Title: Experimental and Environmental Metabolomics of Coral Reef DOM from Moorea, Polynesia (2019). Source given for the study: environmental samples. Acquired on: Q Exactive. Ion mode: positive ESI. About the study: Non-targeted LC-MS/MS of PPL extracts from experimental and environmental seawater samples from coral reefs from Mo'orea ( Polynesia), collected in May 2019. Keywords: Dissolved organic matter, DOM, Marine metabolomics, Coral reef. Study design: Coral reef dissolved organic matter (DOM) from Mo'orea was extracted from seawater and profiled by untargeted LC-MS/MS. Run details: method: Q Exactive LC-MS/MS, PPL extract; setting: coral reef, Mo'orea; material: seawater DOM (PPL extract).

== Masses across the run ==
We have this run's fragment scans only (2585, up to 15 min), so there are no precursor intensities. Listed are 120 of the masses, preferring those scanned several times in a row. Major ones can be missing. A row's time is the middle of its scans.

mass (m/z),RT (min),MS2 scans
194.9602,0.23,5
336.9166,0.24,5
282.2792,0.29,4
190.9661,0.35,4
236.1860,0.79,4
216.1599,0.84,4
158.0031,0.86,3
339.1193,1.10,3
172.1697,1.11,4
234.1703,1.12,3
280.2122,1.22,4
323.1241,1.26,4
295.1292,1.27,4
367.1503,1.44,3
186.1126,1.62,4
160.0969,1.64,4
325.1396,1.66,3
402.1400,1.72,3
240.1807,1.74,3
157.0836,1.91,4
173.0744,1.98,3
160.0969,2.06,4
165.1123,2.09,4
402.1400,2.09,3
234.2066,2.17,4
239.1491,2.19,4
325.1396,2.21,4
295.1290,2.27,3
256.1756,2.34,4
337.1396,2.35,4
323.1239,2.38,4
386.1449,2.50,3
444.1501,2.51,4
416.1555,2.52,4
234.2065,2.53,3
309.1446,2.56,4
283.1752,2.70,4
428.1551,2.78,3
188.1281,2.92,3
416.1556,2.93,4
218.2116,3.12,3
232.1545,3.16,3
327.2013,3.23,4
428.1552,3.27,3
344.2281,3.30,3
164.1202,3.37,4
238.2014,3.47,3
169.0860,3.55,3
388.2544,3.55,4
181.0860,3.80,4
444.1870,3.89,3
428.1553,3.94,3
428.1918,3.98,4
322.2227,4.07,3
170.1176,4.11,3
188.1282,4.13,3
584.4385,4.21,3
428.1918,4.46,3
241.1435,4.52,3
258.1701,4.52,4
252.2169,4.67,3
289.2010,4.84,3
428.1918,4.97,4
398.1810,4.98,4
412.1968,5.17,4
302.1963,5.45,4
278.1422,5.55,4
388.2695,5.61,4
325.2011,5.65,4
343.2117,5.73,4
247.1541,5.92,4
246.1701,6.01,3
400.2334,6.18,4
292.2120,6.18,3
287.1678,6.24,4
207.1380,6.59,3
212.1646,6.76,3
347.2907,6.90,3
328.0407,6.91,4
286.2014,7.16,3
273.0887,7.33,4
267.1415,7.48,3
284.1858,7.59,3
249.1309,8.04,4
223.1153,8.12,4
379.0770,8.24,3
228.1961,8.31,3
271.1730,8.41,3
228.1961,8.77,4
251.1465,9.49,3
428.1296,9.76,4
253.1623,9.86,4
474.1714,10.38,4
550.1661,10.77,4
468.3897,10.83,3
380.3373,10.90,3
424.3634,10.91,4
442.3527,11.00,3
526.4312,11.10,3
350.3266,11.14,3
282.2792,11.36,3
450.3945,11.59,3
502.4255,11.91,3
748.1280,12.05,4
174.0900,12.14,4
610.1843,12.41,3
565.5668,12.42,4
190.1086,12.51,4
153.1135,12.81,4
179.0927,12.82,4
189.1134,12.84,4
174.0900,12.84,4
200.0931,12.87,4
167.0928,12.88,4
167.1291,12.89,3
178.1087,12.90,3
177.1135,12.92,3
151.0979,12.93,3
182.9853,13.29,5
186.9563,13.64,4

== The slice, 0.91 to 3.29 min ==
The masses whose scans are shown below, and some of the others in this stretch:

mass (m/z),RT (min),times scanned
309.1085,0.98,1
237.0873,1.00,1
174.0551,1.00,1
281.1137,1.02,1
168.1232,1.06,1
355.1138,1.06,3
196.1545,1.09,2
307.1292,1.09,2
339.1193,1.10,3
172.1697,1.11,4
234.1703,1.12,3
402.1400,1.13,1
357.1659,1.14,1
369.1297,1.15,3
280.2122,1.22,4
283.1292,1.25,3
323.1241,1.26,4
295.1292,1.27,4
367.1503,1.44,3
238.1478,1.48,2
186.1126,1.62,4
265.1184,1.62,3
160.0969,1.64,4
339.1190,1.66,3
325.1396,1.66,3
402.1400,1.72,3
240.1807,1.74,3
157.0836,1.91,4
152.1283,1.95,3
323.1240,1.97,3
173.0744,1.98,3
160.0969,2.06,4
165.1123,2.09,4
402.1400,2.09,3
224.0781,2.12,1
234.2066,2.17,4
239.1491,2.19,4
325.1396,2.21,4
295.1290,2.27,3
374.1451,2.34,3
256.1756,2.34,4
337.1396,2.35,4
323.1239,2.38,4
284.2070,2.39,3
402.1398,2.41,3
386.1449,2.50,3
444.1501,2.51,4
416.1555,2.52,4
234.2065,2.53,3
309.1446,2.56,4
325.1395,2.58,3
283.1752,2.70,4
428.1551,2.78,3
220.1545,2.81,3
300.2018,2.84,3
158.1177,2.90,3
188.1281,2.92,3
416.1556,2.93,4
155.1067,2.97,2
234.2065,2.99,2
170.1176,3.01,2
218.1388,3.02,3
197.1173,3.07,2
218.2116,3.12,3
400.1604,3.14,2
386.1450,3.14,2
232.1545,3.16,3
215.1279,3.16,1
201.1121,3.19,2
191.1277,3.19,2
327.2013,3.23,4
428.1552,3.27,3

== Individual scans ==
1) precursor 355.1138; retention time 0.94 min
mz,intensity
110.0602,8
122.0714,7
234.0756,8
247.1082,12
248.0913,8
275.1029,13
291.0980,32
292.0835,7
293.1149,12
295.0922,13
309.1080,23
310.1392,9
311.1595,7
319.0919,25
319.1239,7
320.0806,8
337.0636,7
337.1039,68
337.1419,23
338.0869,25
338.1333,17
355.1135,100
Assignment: Likely formula C15H18N2O8 ([M+H]+, ion C15H19N2O8+).
Annotated peaks:
  355.1135: C15H19N2O8+ (precursor)
  338.0869: C15H16NO8+ (NH3 lost)
  337.1039: C15H17N2O7+ (H2O lost)
  319.0919: C15H15N2O6+ (2 H2O lost)
  309.1080: C14H17N2O6+ (CH2O2 lost)
  295.0922: C13H15N2O6+ (C2H4O2 lost)
  291.0980: C14H15N2O5+ (CH2O2 + H2O lost)
  275.1029: C14H15N2O4+ (CH4O4 lost)
  248.0913: C13H14NO4+
  247.1082: C13H15N2O3+
  234.0756: C12H12NO4+
  110.0602: C6H8NO+

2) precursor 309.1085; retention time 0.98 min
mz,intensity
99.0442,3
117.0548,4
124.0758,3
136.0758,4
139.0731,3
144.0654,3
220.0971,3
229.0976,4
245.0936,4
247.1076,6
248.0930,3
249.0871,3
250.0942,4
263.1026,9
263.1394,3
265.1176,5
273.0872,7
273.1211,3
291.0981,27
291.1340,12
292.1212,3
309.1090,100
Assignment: Likely formula C14H16N2O6 ([M+H]+, ion C14H17N2O6+).
Annotated peaks:
  309.1090: C14H17N2O6+ (precursor)
  291.0981: C14H15N2O5+ (H2O lost)
  273.0872: C14H13N2O4+ (2 H2O lost)
  265.1176: C13H17N2O4+ (CO2 lost)
  263.1026: C13H15N2O4+ (CH2O2 lost)
  250.0942: C12H14N2O4+•
  249.0871: C12H13N2O4+ (C2H4O2 lost)
  247.1076: C13H15N2O3+ (CH2O3 lost)
  229.0976: C13H13N2O2+ (CH4O4 lost)
  220.0971: C12H14NO3+ (C2H3NO3 lost)
  144.0654: C6H10NO3+
  136.0758: C8H10NO+
  124.0758: C7H10NO+
  117.0548: C5H9O3+
  99.0442: C5H7O2+
Structure candidates for C14H16N2O6 [M+H]+, most likely first:
  Indicaxanthin, O=C([O-])C1=CC(=CC=[N+]2CCCC2C(=O)O)CC(C(=O)O)N1: 0.10
  other: 0.90

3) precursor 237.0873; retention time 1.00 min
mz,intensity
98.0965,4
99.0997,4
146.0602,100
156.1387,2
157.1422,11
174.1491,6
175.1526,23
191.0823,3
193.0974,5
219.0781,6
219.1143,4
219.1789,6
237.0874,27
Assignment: Composition C11H13N2O4+; not identified further. A better scan would help confirm this.
Annotated peaks:
  237.0874: C11H13N2O4+ (precursor)
  193.0974: C10H13N2O2+ (CO2 lost)
  146.0602: C9H8NO+ (C2H5NO3 lost)
Structure candidates for C11H12N2O4 [M+H]+, most likely first:
  3-(3-hydroxy-2-oxo-2,3-dihydro-1H-indol-3-yl)-alanine, NC(CC1(O)C(=O)Nc2ccccc21)C(=O)O: 0.31
  O=C(O)C(Cc1c[nH]c2ccc(O)cc12)NO: 0.05
  Formylkynurenine, NC(CC(=O)c1ccccc1NC=O)C(=O)O: 0.04
  other: 0.60

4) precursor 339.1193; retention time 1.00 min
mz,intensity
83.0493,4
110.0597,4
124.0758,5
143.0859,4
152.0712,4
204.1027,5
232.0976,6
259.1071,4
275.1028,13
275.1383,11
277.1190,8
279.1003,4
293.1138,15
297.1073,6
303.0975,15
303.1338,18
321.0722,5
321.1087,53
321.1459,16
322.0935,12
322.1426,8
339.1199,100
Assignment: Likely formula C15H18N2O7 ([M+H]+, ion C15H19N2O7+).
Annotated peaks:
  339.1199: C15H19N2O7+ (precursor)
  321.1087: C15H17N2O6+ (H2O lost)
  303.0975: C15H15N2O5+ (2 H2O lost)
  293.1138: C14H17N2O5+ (CH2O2 lost)
  277.1190: C14H17N2O4+ (CH2O3 lost)
  275.1028: C14H15N2O4+ (CH2O2 + H2O lost)
  259.1071: C14H15N2O3+ (CH4O4 lost)
  232.0976: C13H14NO3+
  204.1027: C12H14NO2+
  152.0712: C8H10NO2+
  143.0859: C11H11+
  124.0758: C7H10NO+
  110.0597: C6H8NO+
  83.0493: C5H7O+

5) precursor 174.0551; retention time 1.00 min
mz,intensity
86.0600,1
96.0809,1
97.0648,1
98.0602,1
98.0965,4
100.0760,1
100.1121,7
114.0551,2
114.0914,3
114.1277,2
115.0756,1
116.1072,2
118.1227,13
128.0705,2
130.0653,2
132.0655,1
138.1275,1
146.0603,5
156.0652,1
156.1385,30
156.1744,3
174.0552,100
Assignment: Composition C10H8NO2+; not identified further. A better scan would help confirm this.

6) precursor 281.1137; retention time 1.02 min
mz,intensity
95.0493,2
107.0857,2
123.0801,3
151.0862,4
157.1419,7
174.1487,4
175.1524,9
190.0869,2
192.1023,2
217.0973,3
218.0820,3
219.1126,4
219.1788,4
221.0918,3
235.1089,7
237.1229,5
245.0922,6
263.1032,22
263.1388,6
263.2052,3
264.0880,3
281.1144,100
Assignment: Tentative composition C13H17N2O5+.
Annotated peaks:
  281.1144: C13H17N2O5+ (precursor)
  263.1032: C13H15N2O4+ (H2O lost)
  245.0922: C13H13N2O3+ (2 H2O lost)
  237.1229: C12H17N2O3+ (CO2 lost)
  221.0918: C11H13N2O3+ (C2H4O2 lost)
  219.1126: C12H15N2O2+ (CH2O3 lost)
  218.0820: C12H12NO3+ (CH5NO2 lost)
  217.0973: C12H13N2O2+ (CH2O2 + H2O lost)
  192.1023: C11H14NO2+ (C2H3NO3 lost)
  190.0869: C11H12NO2+ (C2H5NO3 lost)
  151.0862: C8H11N2O+
  123.0801: C8H11O+
  107.0857: C8H11+
  95.0493: C6H7O+

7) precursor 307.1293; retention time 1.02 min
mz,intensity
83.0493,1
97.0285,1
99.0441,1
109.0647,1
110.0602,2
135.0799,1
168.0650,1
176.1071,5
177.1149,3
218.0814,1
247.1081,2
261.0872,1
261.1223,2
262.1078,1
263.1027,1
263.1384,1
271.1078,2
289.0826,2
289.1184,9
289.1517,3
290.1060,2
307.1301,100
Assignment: Likely formula C15H18N2O5 ([M+H]+, ion C15H19N2O5+). A better scan would help confirm this.
Annotated peaks:
  307.1301: C15H19N2O5+ (precursor)
  289.1184: C15H17N2O4+ (H2O lost)
  271.1078: C15H15N2O3+ (2 H2O lost)
  263.1384: C14H19N2O3+ (CO2 lost)
  263.1027: C13H15N2O4+ (C2H4O lost)
  262.1078: C14H16NO4+ (CH3NO lost)
  261.0872: C13H13N2O4+ (C2H6O lost)
  247.1081: C13H15N2O3+ (C2H4O2 lost)
  218.0814: C12H12NO3+ (C3H7NO2 lost)
  177.1149: C11H15NO+•
  176.1071: C11H14NO+
  168.0650: C8H10NO3+
  135.0799: C9H11O+
  110.0602: C6H8NO+
  109.0647: C7H9O+
  99.0441: C5H7O2+
  97.0285: C5H5O2+
  83.0493: C5H7O+

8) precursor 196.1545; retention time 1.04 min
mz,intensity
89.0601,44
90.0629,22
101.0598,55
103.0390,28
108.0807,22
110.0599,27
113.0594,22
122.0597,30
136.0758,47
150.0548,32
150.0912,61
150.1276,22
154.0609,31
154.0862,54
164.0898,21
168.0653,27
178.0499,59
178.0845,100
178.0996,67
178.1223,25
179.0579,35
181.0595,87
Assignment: Tentative composition C8H22NO4+. A better scan would help confirm this.

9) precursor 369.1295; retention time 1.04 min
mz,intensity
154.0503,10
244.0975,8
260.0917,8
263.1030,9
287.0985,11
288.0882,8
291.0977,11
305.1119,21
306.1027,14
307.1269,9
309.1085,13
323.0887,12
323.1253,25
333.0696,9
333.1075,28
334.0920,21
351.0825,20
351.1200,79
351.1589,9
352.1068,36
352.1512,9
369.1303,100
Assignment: Composition C16H21N2O8+; not identified further. A better scan would help confirm this.
Annotated peaks:
  369.1303: C16H21N2O8+ (precursor)
  351.1200: C16H19N2O7+ (H2O lost)
  334.0920: C16H16NO7+ (H2O + NH3 lost)
  333.1075: C16H17N2O6+ (2 H2O lost)
  309.1085: C14H17N2O6+ (C2H4O2 lost)
  291.0977: C14H15N2O5+ (C2H6O3 lost)
  263.1030: C13H15N2O4+
  260.0917: C14H14NO4+
  244.0975: C14H14NO3+
  154.0503: C7H8NO3+

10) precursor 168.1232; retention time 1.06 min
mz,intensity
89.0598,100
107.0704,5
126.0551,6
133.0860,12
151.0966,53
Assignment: Likely Triethylene glycol, OCCOCCOCCO (C6H14O4, [M+NH4]+). Class: Organooxygen compounds.
Annotated peaks:
  151.0966: C6H15O4+ (NH3 lost)
  133.0860: C6H13O3+ (H2O + NH3 lost)
  107.0704: C4H11O3+ (C2H7NO lost)
  89.0598: C4H9O2+
Structure candidates for C6H14O4 [M+NH4]+, most likely first:
  Triethylene glycol, OCCOCCOCCO: 0.81
  other: 0.19

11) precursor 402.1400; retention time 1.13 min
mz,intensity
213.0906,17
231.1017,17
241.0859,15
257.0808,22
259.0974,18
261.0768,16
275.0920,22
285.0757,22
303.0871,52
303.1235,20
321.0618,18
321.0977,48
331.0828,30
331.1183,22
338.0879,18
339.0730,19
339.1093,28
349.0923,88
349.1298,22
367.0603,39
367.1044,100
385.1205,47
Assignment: Likely formula C17H20O10 ([M+NH4]+, ion C17H24NO10+).

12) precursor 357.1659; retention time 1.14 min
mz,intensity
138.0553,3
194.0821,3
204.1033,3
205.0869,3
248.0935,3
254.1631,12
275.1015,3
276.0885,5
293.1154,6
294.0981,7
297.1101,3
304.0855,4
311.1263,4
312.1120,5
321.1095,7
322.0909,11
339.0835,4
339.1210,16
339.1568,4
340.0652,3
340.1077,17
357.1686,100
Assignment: Fragments with one fitting formula: 138.0553 C7H8NO2+.

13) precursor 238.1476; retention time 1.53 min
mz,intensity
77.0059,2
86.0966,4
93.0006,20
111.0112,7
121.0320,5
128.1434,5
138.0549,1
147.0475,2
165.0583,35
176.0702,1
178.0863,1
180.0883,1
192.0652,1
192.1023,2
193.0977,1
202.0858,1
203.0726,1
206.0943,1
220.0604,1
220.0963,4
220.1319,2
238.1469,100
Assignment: Probably not a sample metabolite as such: calcium adduct ion, CaC12H24NO+.

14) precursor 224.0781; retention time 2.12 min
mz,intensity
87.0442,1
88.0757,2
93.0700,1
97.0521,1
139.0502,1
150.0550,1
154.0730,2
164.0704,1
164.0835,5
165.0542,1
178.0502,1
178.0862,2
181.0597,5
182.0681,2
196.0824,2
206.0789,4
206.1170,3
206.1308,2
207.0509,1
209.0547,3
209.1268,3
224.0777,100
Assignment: Losses from the precursor: NH3 to 207.0509, CO to 196.0824, C2H2O to 182.0681. Fragments with one fitting formula: 139.0502 C6H7N2O2+, 93.0700 C7H9+, 88.0757 C4H10NO+, 87.0442 C4H7O2+.

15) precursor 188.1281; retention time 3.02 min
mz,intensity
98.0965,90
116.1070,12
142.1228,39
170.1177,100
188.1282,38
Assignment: Composition C9H18NO3+; not identified further.
Annotated peaks:
  188.1282: C9H18NO3+ (precursor)
  170.1177: C9H16NO2+ (H2O lost)
  142.1228: C8H16NO+ (CH2O2 lost)
  116.1070: C6H14NO+ (C3H4O2 lost)
  98.0965: C6H12N+ (C3H6O3 lost)

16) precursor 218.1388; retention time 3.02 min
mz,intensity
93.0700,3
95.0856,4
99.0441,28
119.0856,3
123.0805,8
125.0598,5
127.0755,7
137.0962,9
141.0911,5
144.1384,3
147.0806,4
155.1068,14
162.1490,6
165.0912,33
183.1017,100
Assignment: Composition C10H20NO4+; not identified further.
Annotated peaks:
  183.1017: C10H15O3+ (H2O + NH3 lost)
  165.0912: C10H13O2+ (2 H2O + NH3 lost)
  162.1490: C8H20NO2+ (C2O2 lost)
  155.1068: C9H15O2+ (CH5NO2 lost)
  141.0911: C8H13O2+ (C2H7NO2 lost)
  137.0962: C9H13O+
  127.0755: C7H11O2+ (C3H9NO2 lost)
  125.0598: C7H9O2+
  123.0805: C8H11O+
  99.0441: C5H7O2+

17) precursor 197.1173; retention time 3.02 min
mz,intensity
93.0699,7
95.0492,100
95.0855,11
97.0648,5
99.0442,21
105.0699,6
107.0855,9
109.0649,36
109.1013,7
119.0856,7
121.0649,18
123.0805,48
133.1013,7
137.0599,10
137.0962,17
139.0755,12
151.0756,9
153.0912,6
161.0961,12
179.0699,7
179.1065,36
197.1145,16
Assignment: Composition C11H17O3+; not identified further.
Annotated peaks:
  179.1065: C11H15O2+ (H2O lost)
  161.0961: C11H13O+ (2 H2O lost)
  153.0912: C9H13O2+ (C2H4O lost)
  151.0756: C9H11O2+ (C2H6O lost)
  139.0755: C8H11O2+ (C3H6O lost)
  137.0962: C9H13O+ (C2H4O2 lost)
  137.0599: C8H9O2+ (C3H8O lost)
  133.1013: C10H13+ (CH2O2 + H2O lost)
  123.0805: C8H11O+ (C3H6O2 lost)
  121.0649: C8H9O+ (C3H8O2 lost)
  119.0856: C9H11+ (C2H6O3 lost)
  109.1013: C8H13+ (C3H4O3 lost)
  109.0649: C7H9O+ (C4H8O2 lost)
  107.0855: C8H11+ (C3H6O3 lost)
  105.0699: C8H9+ (C3H8O3 lost)
  99.0442: C5H7O2+ (C6H10O lost)
  97.0648: C6H9O+
  95.0855: C7H11+
  95.0492: C6H7O+
  93.0699: C7H9+

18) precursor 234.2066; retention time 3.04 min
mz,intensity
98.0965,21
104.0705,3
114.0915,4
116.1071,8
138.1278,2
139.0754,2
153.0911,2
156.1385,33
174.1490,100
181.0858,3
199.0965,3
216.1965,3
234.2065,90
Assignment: Composition C12H28NO3+; not identified further. Class: Organooxygen compounds.
Annotated peaks:
  234.2065: C12H28NO3+ (precursor)
  174.1490: C9H20NO2+ (C3H8O lost)
  156.1385: C9H18NO+
  116.1071: C6H14NO+
  114.0915: C6H12NO+
  98.0965: C6H12N+

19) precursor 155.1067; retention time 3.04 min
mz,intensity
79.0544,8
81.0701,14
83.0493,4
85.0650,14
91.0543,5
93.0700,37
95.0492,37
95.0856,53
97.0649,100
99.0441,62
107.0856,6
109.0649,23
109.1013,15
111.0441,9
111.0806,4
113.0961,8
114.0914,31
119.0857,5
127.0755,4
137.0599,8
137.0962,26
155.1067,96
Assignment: Likely formula C9H14O2 ([M+H]+, ion C9H15O2+).
Annotated peaks:
  155.1067: C9H15O2+ (precursor)
  137.0962: C9H13O+ (H2O lost)
  119.0857: C9H11+ (2 H2O lost)
  113.0961: C7H13O+ (C2H2O lost)
  111.0806: C7H11O+ (C2H4O lost)
  111.0441: C6H7O2+ (C3H8 lost)
  109.1013: C8H13+ (CH2O2 lost)
  109.0649: C7H9O+ (C2H6O lost)
  107.0856: C8H11+ (CH4O2 lost)
  99.0441: C5H7O2+ (C4H8 lost)
  97.0649: C6H9O+ (C3H6O lost)
  95.0856: C7H11+ (C2H4O2 lost)
  95.0492: C6H7O+ (C3H8O lost)
  93.0700: C7H9+ (C2H6O2 lost)
  91.0543: C7H7+
  85.0650: C5H9O+ (C4H6O lost)
  81.0701: C6H9+ (C3H6O2 lost)
  79.0544: C6H7+ (C3H8O2 lost)
Structure candidates for C9H14O2 [M+H]+, most likely first:
  4-Oxo-2-nonenal, CCCCCC(=O)C=CC=O: 0.09
  3Z-Nonen-2,5-dione, CCCCC(=O)C=CC(C)=O: 0.06
  5-pentyl-3H-furan-2-one, CCCCCC1=CCC(=O)O1: 0.05
  (5-butylfuran-2-yl)methanol, CCCCc1ccc(CO)o1: 0.03
  other: 0.77

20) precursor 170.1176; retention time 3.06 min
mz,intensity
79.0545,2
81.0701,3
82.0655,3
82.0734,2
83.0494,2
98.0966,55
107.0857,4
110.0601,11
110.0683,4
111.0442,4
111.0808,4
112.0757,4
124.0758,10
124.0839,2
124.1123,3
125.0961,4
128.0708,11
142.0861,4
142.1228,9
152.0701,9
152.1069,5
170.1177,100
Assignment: Composition C9H16NO2+; not identified further.
Annotated peaks:
  170.1177: C9H16NO2+ (precursor)
  152.1069: C9H14NO+ (H2O lost)
  142.1228: C8H16NO+ (CO lost)
  142.0861: C7H12NO2+ (C2H4 lost)
  128.0708: C6H10NO2+ (C3H6 lost)
  125.0961: C8H13O+ (CH3NO lost)
  124.1123: C8H14N+ (CH2O2 lost)
  124.0758: C7H10NO+ (C2H6O lost)
  112.0757: C6H10NO+ (C3H6O lost)
  111.0808: C7H11O+ (C2H5NO lost)
  111.0442: C6H7O2+ (C3H9N lost)
  110.0601: C6H8NO+ (C3H8O lost)
  107.0857: C8H11+ (CH5NO2 lost)
  98.0966: C6H12N+ (C3H4O2 lost)
  83.0494: C5H7O+ (C4H9NO lost)
  82.0655: C5H8N+ (C4H8O2 lost)
  81.0701: C6H9+ (C3H7NO2 lost)

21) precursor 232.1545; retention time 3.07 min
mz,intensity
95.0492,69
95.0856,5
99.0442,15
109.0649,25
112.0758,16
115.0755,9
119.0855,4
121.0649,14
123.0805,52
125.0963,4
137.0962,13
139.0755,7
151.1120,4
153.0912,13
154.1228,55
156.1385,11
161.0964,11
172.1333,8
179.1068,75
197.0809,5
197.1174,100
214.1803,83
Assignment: Composition C11H22NO4+; not identified further.
Annotated peaks:
  197.1174: C11H17O3+ (H2O + NH3 lost)
  179.1068: C11H15O2+ (2 H2O + NH3 lost)
  172.1333: C9H18NO2+ (C2H4O2 lost)
  161.0964: C11H13O+
  156.1385: C9H18NO+ (C2H4O3 lost)
  154.1228: C9H16NO+ (C2H6O3 lost)
  153.0912: C9H13O2+
  139.0755: C8H11O2+
  137.0962: C9H13O+
  123.0805: C8H11O+
  121.0649: C8H9O+
  115.0755: C6H11O2+
  109.0649: C7H9O+
  99.0442: C5H7O2+
  95.0856: C7H11+
  95.0492: C6H7O+

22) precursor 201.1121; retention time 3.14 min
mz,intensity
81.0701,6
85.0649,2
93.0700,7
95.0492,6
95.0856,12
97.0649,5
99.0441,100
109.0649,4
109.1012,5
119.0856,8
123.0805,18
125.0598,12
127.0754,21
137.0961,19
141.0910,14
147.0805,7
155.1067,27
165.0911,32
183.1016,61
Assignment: Composition C10H17O4+; not identified further.
Annotated peaks:
  183.1016: C10H15O3+ (H2O lost)
  165.0911: C10H13O2+ (2 H2O lost)
  155.1067: C9H15O2+ (CH2O2 lost)
  147.0805: C10H11O+ (3 H2O lost)
  141.0910: C8H13O2+ (C2H4O2 lost)
  137.0961: C9H13O+ (CH2O2 + H2O lost)
  127.0754: C7H11O2+ (C3H6O2 lost)
  125.0598: C7H9O2+ (C3H8O2 lost)
  123.0805: C8H11O+ (C2H6O3 lost)
  119.0856: C9H11+
  109.1012: C8H13+ (C2H4O4 lost)
  99.0441: C5H7O2+
  97.0649: C6H9O+
  95.0856: C7H11+
  95.0492: C6H7O+
  93.0700: C7H9+
  81.0701: C6H9+

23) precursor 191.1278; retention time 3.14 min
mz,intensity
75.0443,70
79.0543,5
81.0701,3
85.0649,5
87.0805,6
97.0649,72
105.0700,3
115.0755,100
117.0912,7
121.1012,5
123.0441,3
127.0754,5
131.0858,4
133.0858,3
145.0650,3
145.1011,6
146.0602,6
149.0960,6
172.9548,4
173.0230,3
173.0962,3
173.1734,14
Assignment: Composition C9H19O4+; not identified further.
Annotated peaks:
  127.0754: C7H11O2+
  117.0912: C6H13O2+ (C3H6O2 lost)
  115.0755: C6H11O2+ (C3H8O2 lost)
  97.0649: C6H9O+
  87.0805: C5H11O+
  85.0649: C5H9O+
  79.0543: C6H7+
  75.0443: C3H7O2+

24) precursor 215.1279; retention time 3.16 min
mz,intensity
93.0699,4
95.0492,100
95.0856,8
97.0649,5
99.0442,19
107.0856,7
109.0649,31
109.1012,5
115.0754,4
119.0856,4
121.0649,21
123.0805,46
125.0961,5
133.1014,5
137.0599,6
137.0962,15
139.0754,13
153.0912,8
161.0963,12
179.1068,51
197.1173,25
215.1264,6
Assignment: Composition C11H19O4+; not identified further.
Annotated peaks:
  215.1264: C11H19O4+ (precursor)
  197.1173: C11H17O3+ (H2O lost)
  179.1068: C11H15O2+ (2 H2O lost)
  161.0963: C11H13O+ (3 H2O lost)
  153.0912: C9H13O2+ (C2H6O2 lost)
  139.0754: C8H11O2+ (C3H8O2 lost)
  137.0962: C9H13O+ (C2H6O3 lost)
  137.0599: C8H9O2+
  133.1014: C10H13+
  125.0961: C8H13O+ (C3H6O3 lost)
  123.0805: C8H11O+ (C3H8O3 lost)
  121.0649: C8H9O+
  119.0856: C9H11+
  115.0754: C6H11O2+
  109.1012: C8H13+
  109.0649: C7H9O+
  107.0856: C8H11+
  99.0442: C5H7O2+
  97.0649: C6H9O+
  95.0856: C7H11+
  95.0492: C6H7O+
  93.0699: C7H9+

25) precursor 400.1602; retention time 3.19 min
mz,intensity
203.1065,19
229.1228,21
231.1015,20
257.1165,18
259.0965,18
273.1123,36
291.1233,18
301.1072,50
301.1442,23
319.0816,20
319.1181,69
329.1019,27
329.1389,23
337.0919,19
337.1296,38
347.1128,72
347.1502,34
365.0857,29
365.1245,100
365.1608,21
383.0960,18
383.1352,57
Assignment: Likely formula C18H22O9 ([M+NH4]+, ion C18H26NO9+).
Annotated peaks:
  365.1245: C18H21O8+ (H2O + NH3 lost)
  347.1128: C18H19O7+ (2 H2O + NH3 lost)
  337.0919: C16H17O8+
  329.1019: C18H17O6+
  319.1181: C17H19O6+
  319.0816: C16H15O7+
  301.1072: C17H17O5+
  291.1233: C16H19O5+
  273.1123: C16H17O4+
  259.0965: C15H15O4+
  257.1165: C16H17O3+
  231.1015: C14H15O3+
  229.1228: C15H17O2+
  203.1065: C13H15O2+

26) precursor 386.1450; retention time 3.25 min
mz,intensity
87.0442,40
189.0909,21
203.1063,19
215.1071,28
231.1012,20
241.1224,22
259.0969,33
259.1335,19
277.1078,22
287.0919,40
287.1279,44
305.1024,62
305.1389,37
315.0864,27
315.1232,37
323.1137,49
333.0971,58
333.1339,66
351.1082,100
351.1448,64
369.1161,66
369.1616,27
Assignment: Likely formula C17H20O9 ([M+NH4]+, ion C17H24NO9+).
Annotated peaks:
  351.1082: C17H19O8+ (H2O + NH3 lost)
  333.0971: C17H17O7+ (2 H2O + NH3 lost)
  323.1137: C16H19O7+ (CH5NO2 lost)
  315.0864: C17H15O6+
  305.1024: C16H17O6+
  287.0919: C16H15O5+
  277.1078: C15H17O5+
  259.1335: C16H19O3+
  259.0969: C15H15O4+
  241.1224: C16H17O2+
  231.1012: C14H15O3+
  215.1071: C14H15O2+
  203.1063: C13H15O2+
  189.0909: C12H13O2+
  87.0442: C4H7O2+

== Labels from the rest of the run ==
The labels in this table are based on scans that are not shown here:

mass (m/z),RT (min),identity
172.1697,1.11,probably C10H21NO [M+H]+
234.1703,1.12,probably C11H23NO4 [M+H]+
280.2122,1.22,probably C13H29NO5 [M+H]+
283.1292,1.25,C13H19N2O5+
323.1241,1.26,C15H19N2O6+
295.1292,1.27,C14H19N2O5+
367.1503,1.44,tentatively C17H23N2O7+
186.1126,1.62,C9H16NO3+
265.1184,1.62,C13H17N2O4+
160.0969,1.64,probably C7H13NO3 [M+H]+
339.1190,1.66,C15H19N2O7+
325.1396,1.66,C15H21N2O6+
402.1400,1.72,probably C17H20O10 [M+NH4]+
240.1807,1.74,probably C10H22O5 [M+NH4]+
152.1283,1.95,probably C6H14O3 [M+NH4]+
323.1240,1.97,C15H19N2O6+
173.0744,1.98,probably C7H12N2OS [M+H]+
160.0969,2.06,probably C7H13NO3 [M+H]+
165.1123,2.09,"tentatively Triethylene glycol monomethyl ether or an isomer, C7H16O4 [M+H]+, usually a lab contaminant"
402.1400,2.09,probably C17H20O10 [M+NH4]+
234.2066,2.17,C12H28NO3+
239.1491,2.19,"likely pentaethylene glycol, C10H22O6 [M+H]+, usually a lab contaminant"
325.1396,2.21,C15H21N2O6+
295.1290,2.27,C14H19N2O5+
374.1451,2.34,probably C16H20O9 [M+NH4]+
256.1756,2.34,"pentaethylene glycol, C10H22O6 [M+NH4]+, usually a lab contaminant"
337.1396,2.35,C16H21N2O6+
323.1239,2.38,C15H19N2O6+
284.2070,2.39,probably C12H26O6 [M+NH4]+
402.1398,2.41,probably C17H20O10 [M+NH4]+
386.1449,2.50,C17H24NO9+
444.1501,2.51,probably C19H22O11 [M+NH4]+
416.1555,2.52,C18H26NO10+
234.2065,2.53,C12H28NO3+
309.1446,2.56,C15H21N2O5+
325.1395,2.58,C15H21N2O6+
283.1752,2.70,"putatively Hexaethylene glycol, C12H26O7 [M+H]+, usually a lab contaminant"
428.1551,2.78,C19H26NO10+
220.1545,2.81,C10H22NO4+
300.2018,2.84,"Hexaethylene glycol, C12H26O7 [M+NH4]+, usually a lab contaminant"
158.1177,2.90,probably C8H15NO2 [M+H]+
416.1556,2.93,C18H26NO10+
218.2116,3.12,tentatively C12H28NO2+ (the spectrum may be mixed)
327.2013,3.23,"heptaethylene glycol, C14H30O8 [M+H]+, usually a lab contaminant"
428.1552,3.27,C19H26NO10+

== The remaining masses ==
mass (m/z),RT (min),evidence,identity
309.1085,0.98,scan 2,probably C14H16N2O6 [M+H]+
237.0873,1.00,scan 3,probably C11H13N2O4+
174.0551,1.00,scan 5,probably C10H8NO2+
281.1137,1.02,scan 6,tentatively C13H17N2O5+
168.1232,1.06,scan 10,"likely Triethylene glycol, C6H14O4 [M+NH4]+, usually a lab contaminant"
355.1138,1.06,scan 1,probably C15H18N2O8 [M+H]+
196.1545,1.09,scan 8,tentatively C8H22NO4+
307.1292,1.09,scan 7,probably C15H18N2O5 [M+H]+
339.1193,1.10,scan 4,probably C15H18N2O7 [M+H]+
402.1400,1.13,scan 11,probably C17H20O10 [M+NH4]+
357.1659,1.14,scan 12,unknown
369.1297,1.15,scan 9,probably C16H21N2O8+
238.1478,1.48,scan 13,probably a calcium adduct ion
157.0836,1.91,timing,probably [M+Na]+ of the molecule that gives 152.1283 (C6H14O3)
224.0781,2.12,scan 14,unknown
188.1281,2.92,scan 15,C9H18NO3+
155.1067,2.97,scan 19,probably C9H14O2 [M+H]+
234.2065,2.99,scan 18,C12H28NO3+
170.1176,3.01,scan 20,C9H16NO2+
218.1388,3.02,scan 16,C10H20NO4+
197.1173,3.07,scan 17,C11H17O3+
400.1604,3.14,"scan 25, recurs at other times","probably C18H22O9 [M+NH4]+ (perhaps background, or a peak's tail)"
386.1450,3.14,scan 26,probably C17H20O9 [M+NH4]+
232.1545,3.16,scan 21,C11H22NO4+
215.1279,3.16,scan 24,C11H19O4+
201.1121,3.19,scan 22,C10H17O4+
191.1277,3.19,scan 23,C9H19O4+

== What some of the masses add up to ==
- At 1.95 min, 2 masses probably come from one molecule, C6H14O3: 152.1283 [M+NH4]+ and 157.0836 [M+Na]+.